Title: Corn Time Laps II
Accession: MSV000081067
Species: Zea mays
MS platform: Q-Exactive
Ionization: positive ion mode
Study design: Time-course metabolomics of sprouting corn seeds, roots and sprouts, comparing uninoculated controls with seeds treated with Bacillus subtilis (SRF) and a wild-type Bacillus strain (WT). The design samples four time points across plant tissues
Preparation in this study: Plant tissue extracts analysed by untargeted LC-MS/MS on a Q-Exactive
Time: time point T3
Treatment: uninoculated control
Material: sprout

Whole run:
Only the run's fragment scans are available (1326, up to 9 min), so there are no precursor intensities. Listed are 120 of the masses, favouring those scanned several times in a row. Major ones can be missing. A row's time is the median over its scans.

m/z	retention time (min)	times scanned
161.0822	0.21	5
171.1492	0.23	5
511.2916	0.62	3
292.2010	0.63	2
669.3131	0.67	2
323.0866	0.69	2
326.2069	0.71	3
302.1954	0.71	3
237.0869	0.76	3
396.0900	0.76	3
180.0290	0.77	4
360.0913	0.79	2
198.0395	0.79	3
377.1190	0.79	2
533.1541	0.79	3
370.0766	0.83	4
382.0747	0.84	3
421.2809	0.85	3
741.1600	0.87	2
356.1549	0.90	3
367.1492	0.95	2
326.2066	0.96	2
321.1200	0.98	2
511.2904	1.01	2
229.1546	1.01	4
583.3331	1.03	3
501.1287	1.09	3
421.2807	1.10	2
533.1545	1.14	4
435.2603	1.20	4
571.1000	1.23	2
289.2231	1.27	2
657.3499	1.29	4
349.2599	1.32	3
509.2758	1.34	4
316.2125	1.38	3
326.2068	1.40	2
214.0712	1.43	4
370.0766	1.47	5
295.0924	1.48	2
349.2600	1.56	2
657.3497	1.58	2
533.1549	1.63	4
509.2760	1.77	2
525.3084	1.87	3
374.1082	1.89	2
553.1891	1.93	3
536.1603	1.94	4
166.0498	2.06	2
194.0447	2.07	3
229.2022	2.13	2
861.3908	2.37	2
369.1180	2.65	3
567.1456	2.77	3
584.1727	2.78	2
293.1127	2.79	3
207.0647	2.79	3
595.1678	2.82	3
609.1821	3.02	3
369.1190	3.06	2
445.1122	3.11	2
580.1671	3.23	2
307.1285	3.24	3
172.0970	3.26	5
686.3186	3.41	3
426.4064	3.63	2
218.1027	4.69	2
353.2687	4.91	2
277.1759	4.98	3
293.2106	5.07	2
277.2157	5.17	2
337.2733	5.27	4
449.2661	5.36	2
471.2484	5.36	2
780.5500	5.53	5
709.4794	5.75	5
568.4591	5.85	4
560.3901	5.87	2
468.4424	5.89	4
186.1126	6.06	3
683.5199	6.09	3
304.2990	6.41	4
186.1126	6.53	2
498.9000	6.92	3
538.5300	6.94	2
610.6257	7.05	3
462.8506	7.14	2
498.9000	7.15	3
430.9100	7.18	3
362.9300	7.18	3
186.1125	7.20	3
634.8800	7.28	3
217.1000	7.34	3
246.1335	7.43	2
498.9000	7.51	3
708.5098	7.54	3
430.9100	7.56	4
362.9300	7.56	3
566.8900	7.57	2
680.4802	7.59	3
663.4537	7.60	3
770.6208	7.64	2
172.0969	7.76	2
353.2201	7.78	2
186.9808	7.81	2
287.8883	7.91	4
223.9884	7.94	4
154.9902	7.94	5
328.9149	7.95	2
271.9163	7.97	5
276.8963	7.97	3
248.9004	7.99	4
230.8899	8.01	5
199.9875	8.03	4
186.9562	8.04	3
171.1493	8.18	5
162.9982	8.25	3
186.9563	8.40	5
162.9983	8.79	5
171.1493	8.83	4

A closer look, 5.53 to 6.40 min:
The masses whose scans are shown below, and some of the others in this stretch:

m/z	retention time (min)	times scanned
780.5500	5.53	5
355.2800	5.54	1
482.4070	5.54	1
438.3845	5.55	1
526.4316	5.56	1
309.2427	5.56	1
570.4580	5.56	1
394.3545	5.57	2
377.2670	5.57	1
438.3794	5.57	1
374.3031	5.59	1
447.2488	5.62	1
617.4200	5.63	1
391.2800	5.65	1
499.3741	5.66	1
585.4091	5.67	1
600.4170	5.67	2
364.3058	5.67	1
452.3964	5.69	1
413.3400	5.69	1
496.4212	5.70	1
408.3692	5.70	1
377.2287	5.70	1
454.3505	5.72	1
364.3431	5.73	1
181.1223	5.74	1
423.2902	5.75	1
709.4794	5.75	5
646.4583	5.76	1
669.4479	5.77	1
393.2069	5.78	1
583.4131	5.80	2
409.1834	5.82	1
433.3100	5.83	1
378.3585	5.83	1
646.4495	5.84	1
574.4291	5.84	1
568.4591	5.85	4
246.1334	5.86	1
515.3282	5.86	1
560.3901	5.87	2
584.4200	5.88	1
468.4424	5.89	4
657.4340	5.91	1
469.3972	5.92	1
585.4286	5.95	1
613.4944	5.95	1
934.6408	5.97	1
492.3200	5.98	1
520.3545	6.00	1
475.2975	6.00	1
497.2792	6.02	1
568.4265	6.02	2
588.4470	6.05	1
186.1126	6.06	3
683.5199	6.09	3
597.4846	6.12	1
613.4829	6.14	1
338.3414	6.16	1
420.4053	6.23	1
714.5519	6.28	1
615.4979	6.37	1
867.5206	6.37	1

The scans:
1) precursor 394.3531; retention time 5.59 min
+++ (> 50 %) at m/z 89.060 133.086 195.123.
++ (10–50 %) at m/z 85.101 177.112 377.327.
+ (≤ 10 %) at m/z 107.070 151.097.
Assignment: Likely formula C21H44O5 ([M+NH4]+, ion C21H48NO5+). Likely class: Organooxygen compounds.
Assigned peaks:
- 377.327 C21H45O5+ (loss of NH3)
- 195.123 C8H19O5+ (loss of C13H29N)
- 151.097 C6H15O4+
- 107.070 C4H11O3+
- 85.101 C6H13+
Possible structures for C21H44O5 [M+NH4]+ (probability):
- 2-[2-[2-(2-tridecoxyethoxy)ethoxy]ethoxy]ethanol, CCCCCCCCCCCCCOCCOCCOCCOCCO, p=0.13
- 2-[2-[2-(2-tridecan-7-yloxyethoxy)ethoxy]ethoxy]ethanol, CCCCCCC(CCCCCC)OCCOCCOCCOCCO, p=0.06
- CCCCCCCCCCCC(C)OCCOCCOCCOCCO (in silico), p=0.04
- none of these, p=0.77

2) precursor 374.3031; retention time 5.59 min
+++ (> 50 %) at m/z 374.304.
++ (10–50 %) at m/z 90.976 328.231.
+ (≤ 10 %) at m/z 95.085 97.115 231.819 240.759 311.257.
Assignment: Composition C22H41NNaO2+; not identified further. Another ion of the same compound would help confirm this.

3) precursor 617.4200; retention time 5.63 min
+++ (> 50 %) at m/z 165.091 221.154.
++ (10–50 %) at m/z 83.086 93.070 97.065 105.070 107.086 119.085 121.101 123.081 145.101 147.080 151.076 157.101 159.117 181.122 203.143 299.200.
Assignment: Likely formula C40H56O5 ([M+H]+, ion C40H57O5+).
Assigned peaks:
- 299.200 C20H27O2+
- 221.154 C14H21O2+
- 203.143 C14H19O+
- 181.122 C11H17O2+
- 165.091 C10H13O2+
- 159.117 C12H15+
- 157.101 C12H13+
- 151.076 C9H11O2+
- 147.080 C10H11O+
- 145.101 C11H13+
- 123.081 C8H11O+
- 121.101 C9H13+
- 119.085 C9H11+
- 107.086 C8H11+
- 105.070 C8H9+
- 97.065 C6H9O+
- 93.070 C7H9+
- 83.086 C6H11+

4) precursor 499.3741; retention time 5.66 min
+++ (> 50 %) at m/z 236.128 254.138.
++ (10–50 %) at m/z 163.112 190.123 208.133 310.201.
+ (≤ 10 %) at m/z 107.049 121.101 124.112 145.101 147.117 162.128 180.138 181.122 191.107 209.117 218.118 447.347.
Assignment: Tentative composition C27H51N2O6+.
Assigned peaks:
- 310.201 C17H28NO4+ (loss of C10H23NO2)
- 254.138 C13H20NO4+
- 236.128 C13H18NO3+
- 218.118 C13H16NO2+
- 208.133 C12H18NO2+
- 190.123 C12H16NO+
- 181.122 C11H17O2+
- 163.112 C11H15O+
- 162.128 C11H16N+
- 107.049 C7H7O+

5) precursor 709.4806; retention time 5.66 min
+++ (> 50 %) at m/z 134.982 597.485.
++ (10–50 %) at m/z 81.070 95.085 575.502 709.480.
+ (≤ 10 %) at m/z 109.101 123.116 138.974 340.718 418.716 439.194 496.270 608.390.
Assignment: Likely formula C38H71O8P ([M+Na]+, ion C38H71NaO8P+). Likely class: Glycerophospholipids.
Assigned peaks:
- 709.480 C38H71NaO8P+ precursor
- 134.982 CH5NaO4P+
- 109.101 C8H13+
- 95.085 C7H11+
- 81.070 C6H9+

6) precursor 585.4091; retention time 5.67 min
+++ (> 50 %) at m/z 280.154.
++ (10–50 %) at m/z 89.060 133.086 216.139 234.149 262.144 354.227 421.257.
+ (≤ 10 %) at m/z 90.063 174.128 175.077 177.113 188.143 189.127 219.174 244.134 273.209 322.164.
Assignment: Low-mass fragments fit 174.128 C12H16N+, 89.060 C4H9O2+.

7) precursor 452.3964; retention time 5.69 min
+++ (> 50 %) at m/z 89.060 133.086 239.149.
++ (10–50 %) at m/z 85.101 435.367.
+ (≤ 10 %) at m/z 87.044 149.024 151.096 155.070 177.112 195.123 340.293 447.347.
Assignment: [M+NH4]+ of C24H50O6; probably CCCCCCCCCCCCCCOCCOCCOCCOCCOCCO or a near isomer. Likely class: Organooxygen compounds.
Assigned peaks:
- 435.367 C24H51O6+ (loss of NH3)
- 239.149 C10H23O6+
- 151.096 C6H15O4+
- 85.101 C6H13+

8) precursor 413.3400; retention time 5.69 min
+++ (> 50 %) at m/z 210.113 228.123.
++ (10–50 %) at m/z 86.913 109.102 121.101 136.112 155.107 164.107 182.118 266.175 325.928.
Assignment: Low-mass fragments fit 155.107 C9H15O2+, 136.112 C9H14N+, 121.101 C9H13+, 109.102 C8H13+.

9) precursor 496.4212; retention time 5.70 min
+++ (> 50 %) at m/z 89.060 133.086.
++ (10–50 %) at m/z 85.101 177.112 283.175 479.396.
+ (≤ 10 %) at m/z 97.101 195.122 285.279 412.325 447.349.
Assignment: Likely formula C26H54O7 ([M+NH4]+, ion C26H58NO7+).
Assigned peaks:
- 479.396 C26H55O7+ (loss of NH3)
- 283.175 C12H27O7+
- 195.122 C8H19O5+
- 97.101 C7H13+
- 85.101 C6H13+

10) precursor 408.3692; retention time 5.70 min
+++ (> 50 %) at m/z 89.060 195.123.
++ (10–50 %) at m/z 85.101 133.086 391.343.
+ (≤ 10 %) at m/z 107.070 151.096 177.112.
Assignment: Tentatively 2-[2-[2-(2-tetradecoxyethoxy)ethoxy]ethoxy]ethanol, CCCCCCCCCCCCCCOCCOCCOCCOCCO or a related isomer (C22H46O5, [M+NH4]+). Likely class: Organooxygen compounds.
Assigned peaks:
- 391.343 C22H47O5+ (loss of NH3)
- 195.123 C8H19O5+
- 151.096 C6H15O4+
- 107.070 C4H11O3+
- 85.101 C6H13+

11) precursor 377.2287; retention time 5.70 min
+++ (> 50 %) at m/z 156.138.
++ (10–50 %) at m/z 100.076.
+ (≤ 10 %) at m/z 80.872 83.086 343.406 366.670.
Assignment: Tentative formulas, best first: C17H33N2O7+, score 0.61. Under C17H33N2O7+: assigned product ions: 156.138 C9H18NO+, 100.076 C5H10NO+.

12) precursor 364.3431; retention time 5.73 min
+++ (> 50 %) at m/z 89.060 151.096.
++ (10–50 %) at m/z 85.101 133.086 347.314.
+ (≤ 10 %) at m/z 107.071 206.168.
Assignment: Tentatively 2-[2-(2-tetradecoxyethoxy)ethoxy]ethanol, CCCCCCCCCCCCCCOCCOCCOCCO or a related isomer (C20H42O4, [M+NH4]+). Likely class: Organooxygen compounds.
Assigned peaks:
- 347.314 C20H43O4+ (loss of NH3)
- 151.096 C6H15O4+
- 107.071 C4H11O3+
- 85.101 C6H13+

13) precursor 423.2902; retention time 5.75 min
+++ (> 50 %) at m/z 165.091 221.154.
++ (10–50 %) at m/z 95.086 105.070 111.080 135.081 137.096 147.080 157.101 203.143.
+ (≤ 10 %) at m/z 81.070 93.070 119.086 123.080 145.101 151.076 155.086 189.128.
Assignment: Composition C28H39O3+; not identified further.
Assigned peaks:
- 221.154 C14H21O2+
- 203.143 C14H19O+
- 189.128 C13H17O+
- 165.091 C10H13O2+
- 157.101 C12H13+
- 155.086 C12H11+
- 151.076 C9H11O2+
- 147.080 C10H11O+
- 145.101 C11H13+
- 137.096 C9H13O+
- 135.081 C9H11O+
- 123.080 C8H11O+
- 119.086 C9H11+
- 111.080 C7H11O+
- 105.070 C8H9+
- 95.086 C7H11+
- 93.070 C7H9+
- 81.070 C6H9+

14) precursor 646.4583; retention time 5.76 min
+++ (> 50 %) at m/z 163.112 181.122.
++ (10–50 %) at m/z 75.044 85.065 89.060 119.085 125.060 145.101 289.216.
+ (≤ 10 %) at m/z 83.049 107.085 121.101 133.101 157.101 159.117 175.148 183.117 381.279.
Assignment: Low-mass fragments fit 163.112 C11H15O+, 159.117 C12H15+, 157.101 C12H13+, 145.101 C11H13+, 133.101 C10H13+, 125.060 C7H9O2+, 121.101 C9H13+, 119.085 C9H11+, 89.060 C4H9O2+, 85.065 C5H9O+, 83.049 C5H7O+, 75.044 C3H7O2+. Tentative formulas, best first: C40H60N3O4+, score 0.21.

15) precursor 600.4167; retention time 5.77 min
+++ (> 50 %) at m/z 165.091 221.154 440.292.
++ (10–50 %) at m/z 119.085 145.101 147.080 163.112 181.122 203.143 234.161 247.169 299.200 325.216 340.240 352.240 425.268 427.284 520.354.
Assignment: Low-mass fragments fit 163.112 C11H15O+, 145.101 C11H13+, 119.085 C9H11+. Tentative formulas, best first: C36H59NO4P+, score 0.15.

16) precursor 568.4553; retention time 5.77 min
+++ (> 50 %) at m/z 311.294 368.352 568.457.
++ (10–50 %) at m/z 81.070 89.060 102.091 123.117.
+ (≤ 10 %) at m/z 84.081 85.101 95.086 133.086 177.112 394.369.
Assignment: Likely formula C33H61NO6 ([M+H]+, ion C33H62NO6+). Likely class: Fatty Acyls.
Assigned peaks:
- 568.457 C33H62NO6+ precursor
- 368.352 C23H46NO2+
- 311.294 C20H39O2+
- 123.117 C9H15+
- 102.091 C5H12NO+
- 85.101 C6H13+
- 84.081 C5H10N+
- 81.070 C6H9+
Possible structures for C33H61NO6 [M+H]+ (probability):
- CCCCCCCCCCCCCCCCCC(=O)OCCN1C(C)(C)CC(OC(=O)CCC(=O)O)CC1(C)C (in silico), p=0.22
- none of these, p=0.78

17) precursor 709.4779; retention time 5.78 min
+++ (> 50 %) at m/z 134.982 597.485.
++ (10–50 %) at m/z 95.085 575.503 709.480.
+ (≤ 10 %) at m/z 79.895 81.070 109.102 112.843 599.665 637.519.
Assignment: Likely formula C38H71O8P ([M+Na]+, ion C38H71NaO8P+). Likely class: Glycerophospholipids.
Assigned peaks:
- 709.480 C38H71NaO8P+ precursor
- 134.982 CH5NaO4P+
- 109.102 C8H13+
- 95.085 C7H11+
- 81.070 C6H9+

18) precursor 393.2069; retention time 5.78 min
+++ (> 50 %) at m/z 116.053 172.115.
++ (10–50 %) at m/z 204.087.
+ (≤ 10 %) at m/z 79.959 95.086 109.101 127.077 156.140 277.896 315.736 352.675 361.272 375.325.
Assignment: Likely formula C18H36N2OS3 ([M+H]+, ion C18H37N2OS3+).
Assigned peaks:
- 204.087 C9H18NS2+ (loss of C9H19NOS)
- 172.115 C9H18NS+
- 116.053 C5H10NS+
- 109.101 C8H13+
- 95.086 C7H11+
Possible structures for C18H36N2OS3 [M+H]+ (probability):
- CCCCN(CCCC)C(=O)SSC(=S)N(CCCC)CCCC (in silico), p=0.10
- CCCCN(CCCC)C(=S)S(=O)C(=S)N(CCCC)CCCC (in silico), p=0.05
- none of these, p=0.85

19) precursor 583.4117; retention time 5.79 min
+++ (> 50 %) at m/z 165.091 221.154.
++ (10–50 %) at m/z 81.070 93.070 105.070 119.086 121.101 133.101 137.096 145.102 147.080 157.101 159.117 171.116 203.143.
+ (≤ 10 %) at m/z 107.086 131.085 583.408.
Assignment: Likely formula C40H54O3 ([M+H]+, ion C40H55O3+). A better scan would help confirm this.
Assigned peaks:
- 583.408 C40H55O3+ precursor
- 221.154 C14H21O2+
- 203.143 C14H19O+
- 171.116 C13H15+
- 165.091 C10H13O2+
- 159.117 C12H15+
- 157.101 C12H13+
- 147.080 C10H11O+
- 145.102 C11H13+
- 137.096 C9H13O+
- 133.101 C10H13+
- 131.085 C10H11+
- 121.101 C9H13+
- 119.086 C9H11+
- 107.086 C8H11+
- 105.070 C8H9+
- 93.070 C7H9+
- 81.070 C6H9+

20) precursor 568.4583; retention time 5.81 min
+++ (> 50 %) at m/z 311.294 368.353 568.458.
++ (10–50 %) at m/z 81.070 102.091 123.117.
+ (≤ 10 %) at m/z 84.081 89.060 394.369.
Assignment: Likely formula C33H61NO6 ([M+H]+, ion C33H62NO6+). Likely class: Fatty Acyls.
Assigned peaks:
- 568.458 C33H62NO6+ precursor
- 394.369 C25H48NO2+ (loss of C8H14O4)
- 368.353 C23H46NO2+
- 311.294 C20H39O2+
- 123.117 C9H15+
- 102.091 C5H12NO+
- 84.081 C5H10N+
- 81.070 C6H9+
Possible structures for C33H61NO6 [M+H]+ (probability):
- CCCCCCCCCCCCCCCCCC(=O)OCCN1C(C)(C)CC(OC(=O)CCC(=O)O)CC1(C)C (in silico), p=0.22
- none of these, p=0.78

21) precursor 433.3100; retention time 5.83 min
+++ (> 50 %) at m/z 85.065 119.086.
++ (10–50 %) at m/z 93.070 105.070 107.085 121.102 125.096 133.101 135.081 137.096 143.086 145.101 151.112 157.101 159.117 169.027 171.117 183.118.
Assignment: Tentative composition C30H41O2+.
Assigned peaks:
- 183.118 C14H15+
- 171.117 C13H15+
- 159.117 C12H15+
- 157.101 C12H13+
- 151.112 C10H15O+
- 145.101 C11H13+
- 143.086 C11H11+
- 137.096 C9H13O+
- 135.081 C9H11O+
- 133.101 C10H13+
- 125.096 C8H13O+
- 121.102 C9H13+
- 119.086 C9H11+
- 107.085 C8H11+
- 105.070 C8H9+
- 93.070 C7H9+
- 85.065 C5H9O+
Possible structures for C30H42O3 [M+H-H2O]+ (probability):
- CC(C=CC=C(C)C=CC1=C(C)CC(O)CC1(C)C)=CC=CC=C(C)C=CC(=O)C(C)(C)O, p=0.06
- CC(C=CC=C(C)C=CC12OC1(C)CC(O)CC2(C)C)=CC=CC=C(C)C=CC=C(C)CO (in silico), p=0.05
- none of these, p=0.89

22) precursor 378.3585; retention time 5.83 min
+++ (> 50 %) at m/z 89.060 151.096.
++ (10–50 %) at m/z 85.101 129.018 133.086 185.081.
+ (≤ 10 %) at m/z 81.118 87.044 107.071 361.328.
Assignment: Tentatively 2-[2-(2-pentadecoxyethoxy)ethoxy]ethanol, CCCCCCCCCCCCCCCOCCOCCOCCO or a related isomer (C21H44O4, [M+NH4]+). Likely class: Organooxygen compounds.
Assigned peaks:
- 151.096 C6H15O4+
- 107.071 C4H11O3+
- 87.044 C4H7O2+
- 85.101 C6H13+

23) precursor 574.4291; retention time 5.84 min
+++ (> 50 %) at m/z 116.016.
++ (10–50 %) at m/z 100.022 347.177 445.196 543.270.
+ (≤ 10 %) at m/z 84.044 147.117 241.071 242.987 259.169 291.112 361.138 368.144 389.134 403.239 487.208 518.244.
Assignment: Tentative composition C31H60NO8+. A better scan would help confirm this. Much of the strong signal is not assigned to this ion.

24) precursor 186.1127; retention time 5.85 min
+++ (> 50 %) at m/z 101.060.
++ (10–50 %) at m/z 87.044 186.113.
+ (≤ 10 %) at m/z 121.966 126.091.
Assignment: Composition C9H16NO3+; not identified further.
Assigned peaks:
- 186.113 C9H16NO3+ precursor
- 101.060 C5H9O2+ (loss of C4H7NO)
- 87.044 C4H7O2+ (loss of C5H9NO)

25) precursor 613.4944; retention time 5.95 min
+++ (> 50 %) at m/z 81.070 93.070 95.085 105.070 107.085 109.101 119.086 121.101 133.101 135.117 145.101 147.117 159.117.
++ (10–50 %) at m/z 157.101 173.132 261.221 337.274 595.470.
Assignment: Low-mass fragments fit 173.132 C13H17+, 159.117 C12H15+, 157.101 C12H13+, 147.117 C11H15+, 145.101 C11H13+, 135.117 C10H15+, 133.101 C10H13+, 121.101 C9H13+, 119.086 C9H11+, 109.101 C8H13+, 107.085 C8H11+, 105.070 C8H9+, 95.085 C7H11+, 93.070 C7H9+, 81.070 C6H9+.

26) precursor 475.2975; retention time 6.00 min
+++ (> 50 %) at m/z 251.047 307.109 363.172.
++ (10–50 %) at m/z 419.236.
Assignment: Tentatively bis(2,4-ditert-butylphenyl) hydrogen phosphate, CC(C)(C)c1ccc(OP(=O)(O)Oc2ccc(C(C)(C)C)cc2C(C)(C)C)c(C(C)(C)C)c1 (C28H43O4P, [M+H]+). Likely class: Organic phosphoric acids and derivatives.
Assigned peaks:
- 419.236 C24H36O4P+ (loss of C4H8)
- 363.172 C20H28O4P+ (loss of C8H16)
- 307.109 C16H20O4P+ (loss of C12H24)
- 251.047 C12H12O4P+
Possible structures for C28H43O4P [M+H]+ (probability):
- bis(2,4-ditert-butylphenyl) hydrogen phosphate, CC(C)(C)c1ccc(OP(=O)(O)Oc2ccc(C(C)(C)C)cc2C(C)(C)C)c(C(C)(C)C)c1, p=0.59
- none of these, p=0.41

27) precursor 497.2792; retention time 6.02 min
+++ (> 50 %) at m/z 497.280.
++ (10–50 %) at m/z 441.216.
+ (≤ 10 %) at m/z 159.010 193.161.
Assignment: Appears at about the same time as scan 26, and together they fit one molecule, C28H43O4P, as [M+H]+ there and [M+Na]+ here. Tentatively bis(2,4-ditert-butylphenyl) hydrogen phosphate, CC(C)(C)c1ccc(OP(=O)(O)Oc2ccc(C(C)(C)C)cc2C(C)(C)C)c(C(C)(C)C)c1 (C28H43O4P, [M+Na]+). Another ion of the same compound would help confirm this.
Assigned peaks:
- 497.280 C28H43NaO4P+ precursor
- 441.216 C24H35NaO4P+ (loss of C4H8)

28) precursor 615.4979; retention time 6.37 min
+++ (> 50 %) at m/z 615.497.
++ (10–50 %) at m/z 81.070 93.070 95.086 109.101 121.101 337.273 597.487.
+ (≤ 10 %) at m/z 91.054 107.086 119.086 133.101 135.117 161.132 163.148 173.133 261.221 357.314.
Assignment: Composition C39H67O5+; not identified further.
Assigned peaks:
- 615.497 C39H67O5+ precursor
- 597.487 C39H65O4+ (loss of H2O)
- 357.314 C25H41O+
- 337.273 C21H37O3+
- 261.221 C18H29O+
- 173.133 C13H17+
- 163.148 C12H19+
- 161.132 C12H17+
- 135.117 C10H15+
- 133.101 C10H13+
- 121.101 C9H13+
- 119.086 C9H11+
- 109.101 C8H13+
- 107.086 C8H11+
- 95.086 C7H11+
- 93.070 C7H9+
- 91.054 C7H7+
- 81.070 C6H9+

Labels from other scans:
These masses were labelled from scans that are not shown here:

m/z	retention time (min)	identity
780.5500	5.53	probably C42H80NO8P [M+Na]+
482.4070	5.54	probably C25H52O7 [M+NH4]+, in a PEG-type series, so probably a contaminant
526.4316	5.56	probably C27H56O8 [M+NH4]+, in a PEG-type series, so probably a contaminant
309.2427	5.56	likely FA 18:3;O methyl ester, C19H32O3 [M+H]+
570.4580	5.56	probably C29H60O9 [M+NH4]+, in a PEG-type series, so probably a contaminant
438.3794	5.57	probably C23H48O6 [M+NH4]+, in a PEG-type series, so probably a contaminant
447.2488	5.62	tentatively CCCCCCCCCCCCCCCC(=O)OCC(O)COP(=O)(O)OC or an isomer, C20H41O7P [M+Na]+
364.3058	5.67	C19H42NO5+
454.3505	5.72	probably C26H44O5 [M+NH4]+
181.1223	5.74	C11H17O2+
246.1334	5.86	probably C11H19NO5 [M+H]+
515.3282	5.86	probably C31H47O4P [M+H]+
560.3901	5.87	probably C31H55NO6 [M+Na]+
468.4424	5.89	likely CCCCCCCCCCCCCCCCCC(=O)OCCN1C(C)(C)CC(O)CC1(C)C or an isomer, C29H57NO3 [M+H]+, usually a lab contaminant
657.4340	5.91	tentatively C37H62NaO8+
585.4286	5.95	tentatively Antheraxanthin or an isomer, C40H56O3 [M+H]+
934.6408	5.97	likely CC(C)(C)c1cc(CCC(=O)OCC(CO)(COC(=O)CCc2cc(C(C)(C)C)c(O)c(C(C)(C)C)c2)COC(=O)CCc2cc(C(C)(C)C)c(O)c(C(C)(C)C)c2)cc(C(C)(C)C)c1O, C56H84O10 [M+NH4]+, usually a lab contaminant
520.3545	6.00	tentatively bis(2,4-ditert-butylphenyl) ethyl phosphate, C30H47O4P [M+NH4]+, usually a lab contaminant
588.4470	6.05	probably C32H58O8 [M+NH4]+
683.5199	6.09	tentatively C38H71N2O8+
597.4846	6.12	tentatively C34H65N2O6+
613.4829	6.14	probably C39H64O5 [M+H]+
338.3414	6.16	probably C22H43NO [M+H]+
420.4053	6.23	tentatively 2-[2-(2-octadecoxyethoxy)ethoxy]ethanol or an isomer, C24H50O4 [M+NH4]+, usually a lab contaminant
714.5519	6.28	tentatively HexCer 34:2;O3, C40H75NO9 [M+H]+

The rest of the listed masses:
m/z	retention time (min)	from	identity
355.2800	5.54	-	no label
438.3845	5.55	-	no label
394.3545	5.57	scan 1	probably C21H44O5 [M+NH4]+, in a PEG-type series, so probably a contaminant
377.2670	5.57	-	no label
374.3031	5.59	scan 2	probably C22H41NNaO2+
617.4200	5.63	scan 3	probably C40H56O5 [M+H]+
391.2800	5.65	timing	probably [M+2Na-H]+ of the molecule that gives 364.3431 (tentatively 2-[2-(2-tetradecoxyethoxy)ethoxy]ethanol or an isomer), usually a lab contaminant
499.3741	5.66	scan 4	tentatively C27H51N2O6+
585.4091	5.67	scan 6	no label
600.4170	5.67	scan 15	no label
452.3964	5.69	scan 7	likely CCCCCCCCCCCCCCOCCOCCOCCOCCOCCO or an isomer, C24H50O6 [M+NH4]+, usually a lab contaminant
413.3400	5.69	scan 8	no label
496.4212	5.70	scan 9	probably C26H54O7 [M+NH4]+
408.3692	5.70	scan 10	tentatively 2-[2-[2-(2-tetradecoxyethoxy)ethoxy]ethoxy]ethanol or an isomer, C22H46O5 [M+NH4]+, usually a lab contaminant
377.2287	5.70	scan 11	no label
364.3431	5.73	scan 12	tentatively 2-[2-(2-tetradecoxyethoxy)ethoxy]ethanol or an isomer, C20H42O4 [M+NH4]+, usually a lab contaminant
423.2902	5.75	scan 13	C28H39O3+
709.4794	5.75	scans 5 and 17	probably C38H71O8P [M+Na]+
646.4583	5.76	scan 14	no label
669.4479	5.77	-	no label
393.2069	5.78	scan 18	probably C18H36N2OS3 [M+H]+
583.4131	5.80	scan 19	probably C40H54O3 [M+H]+
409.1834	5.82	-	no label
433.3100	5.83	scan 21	tentatively C30H41O2+
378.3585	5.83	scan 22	tentatively 2-[2-(2-pentadecoxyethoxy)ethoxy]ethanol or an isomer, C21H44O4 [M+NH4]+, usually a lab contaminant
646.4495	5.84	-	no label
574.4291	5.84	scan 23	tentatively C31H60NO8+ (the spectrum may be mixed)
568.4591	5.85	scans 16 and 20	probably C33H61NO6 [M+H]+
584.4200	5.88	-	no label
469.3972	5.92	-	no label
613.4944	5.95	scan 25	no label
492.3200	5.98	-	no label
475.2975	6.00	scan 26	tentatively bis(2,4-ditert-butylphenyl) hydrogen phosphate, C28H43O4P [M+H]+, usually a lab contaminant
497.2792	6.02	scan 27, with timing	probably [M+Na]+ of the molecule that gives 475.2975 (C28H43O4P), usually a lab contaminant
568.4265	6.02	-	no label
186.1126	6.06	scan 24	C9H16NO3+
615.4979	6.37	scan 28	C39H67O5+
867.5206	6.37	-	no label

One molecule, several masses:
- At 5.73 min, 2 masses probably come from one molecule, tentatively 2-[2-(2-tetradecoxyethoxy)ethoxy]ethanol or an isomer (C20H42O4), usually a lab contaminant: 364.3431 [M+NH4]+ and 391.2800 [M+2Na-H]+.
- At 6.00 min, 2 masses probably come from one molecule, tentatively bis(2,4-ditert-butylphenyl) hydrogen phosphate (C28H43O4P), usually a lab contaminant: 475.2975 [M+H]+ and 497.2792 [M+Na]+.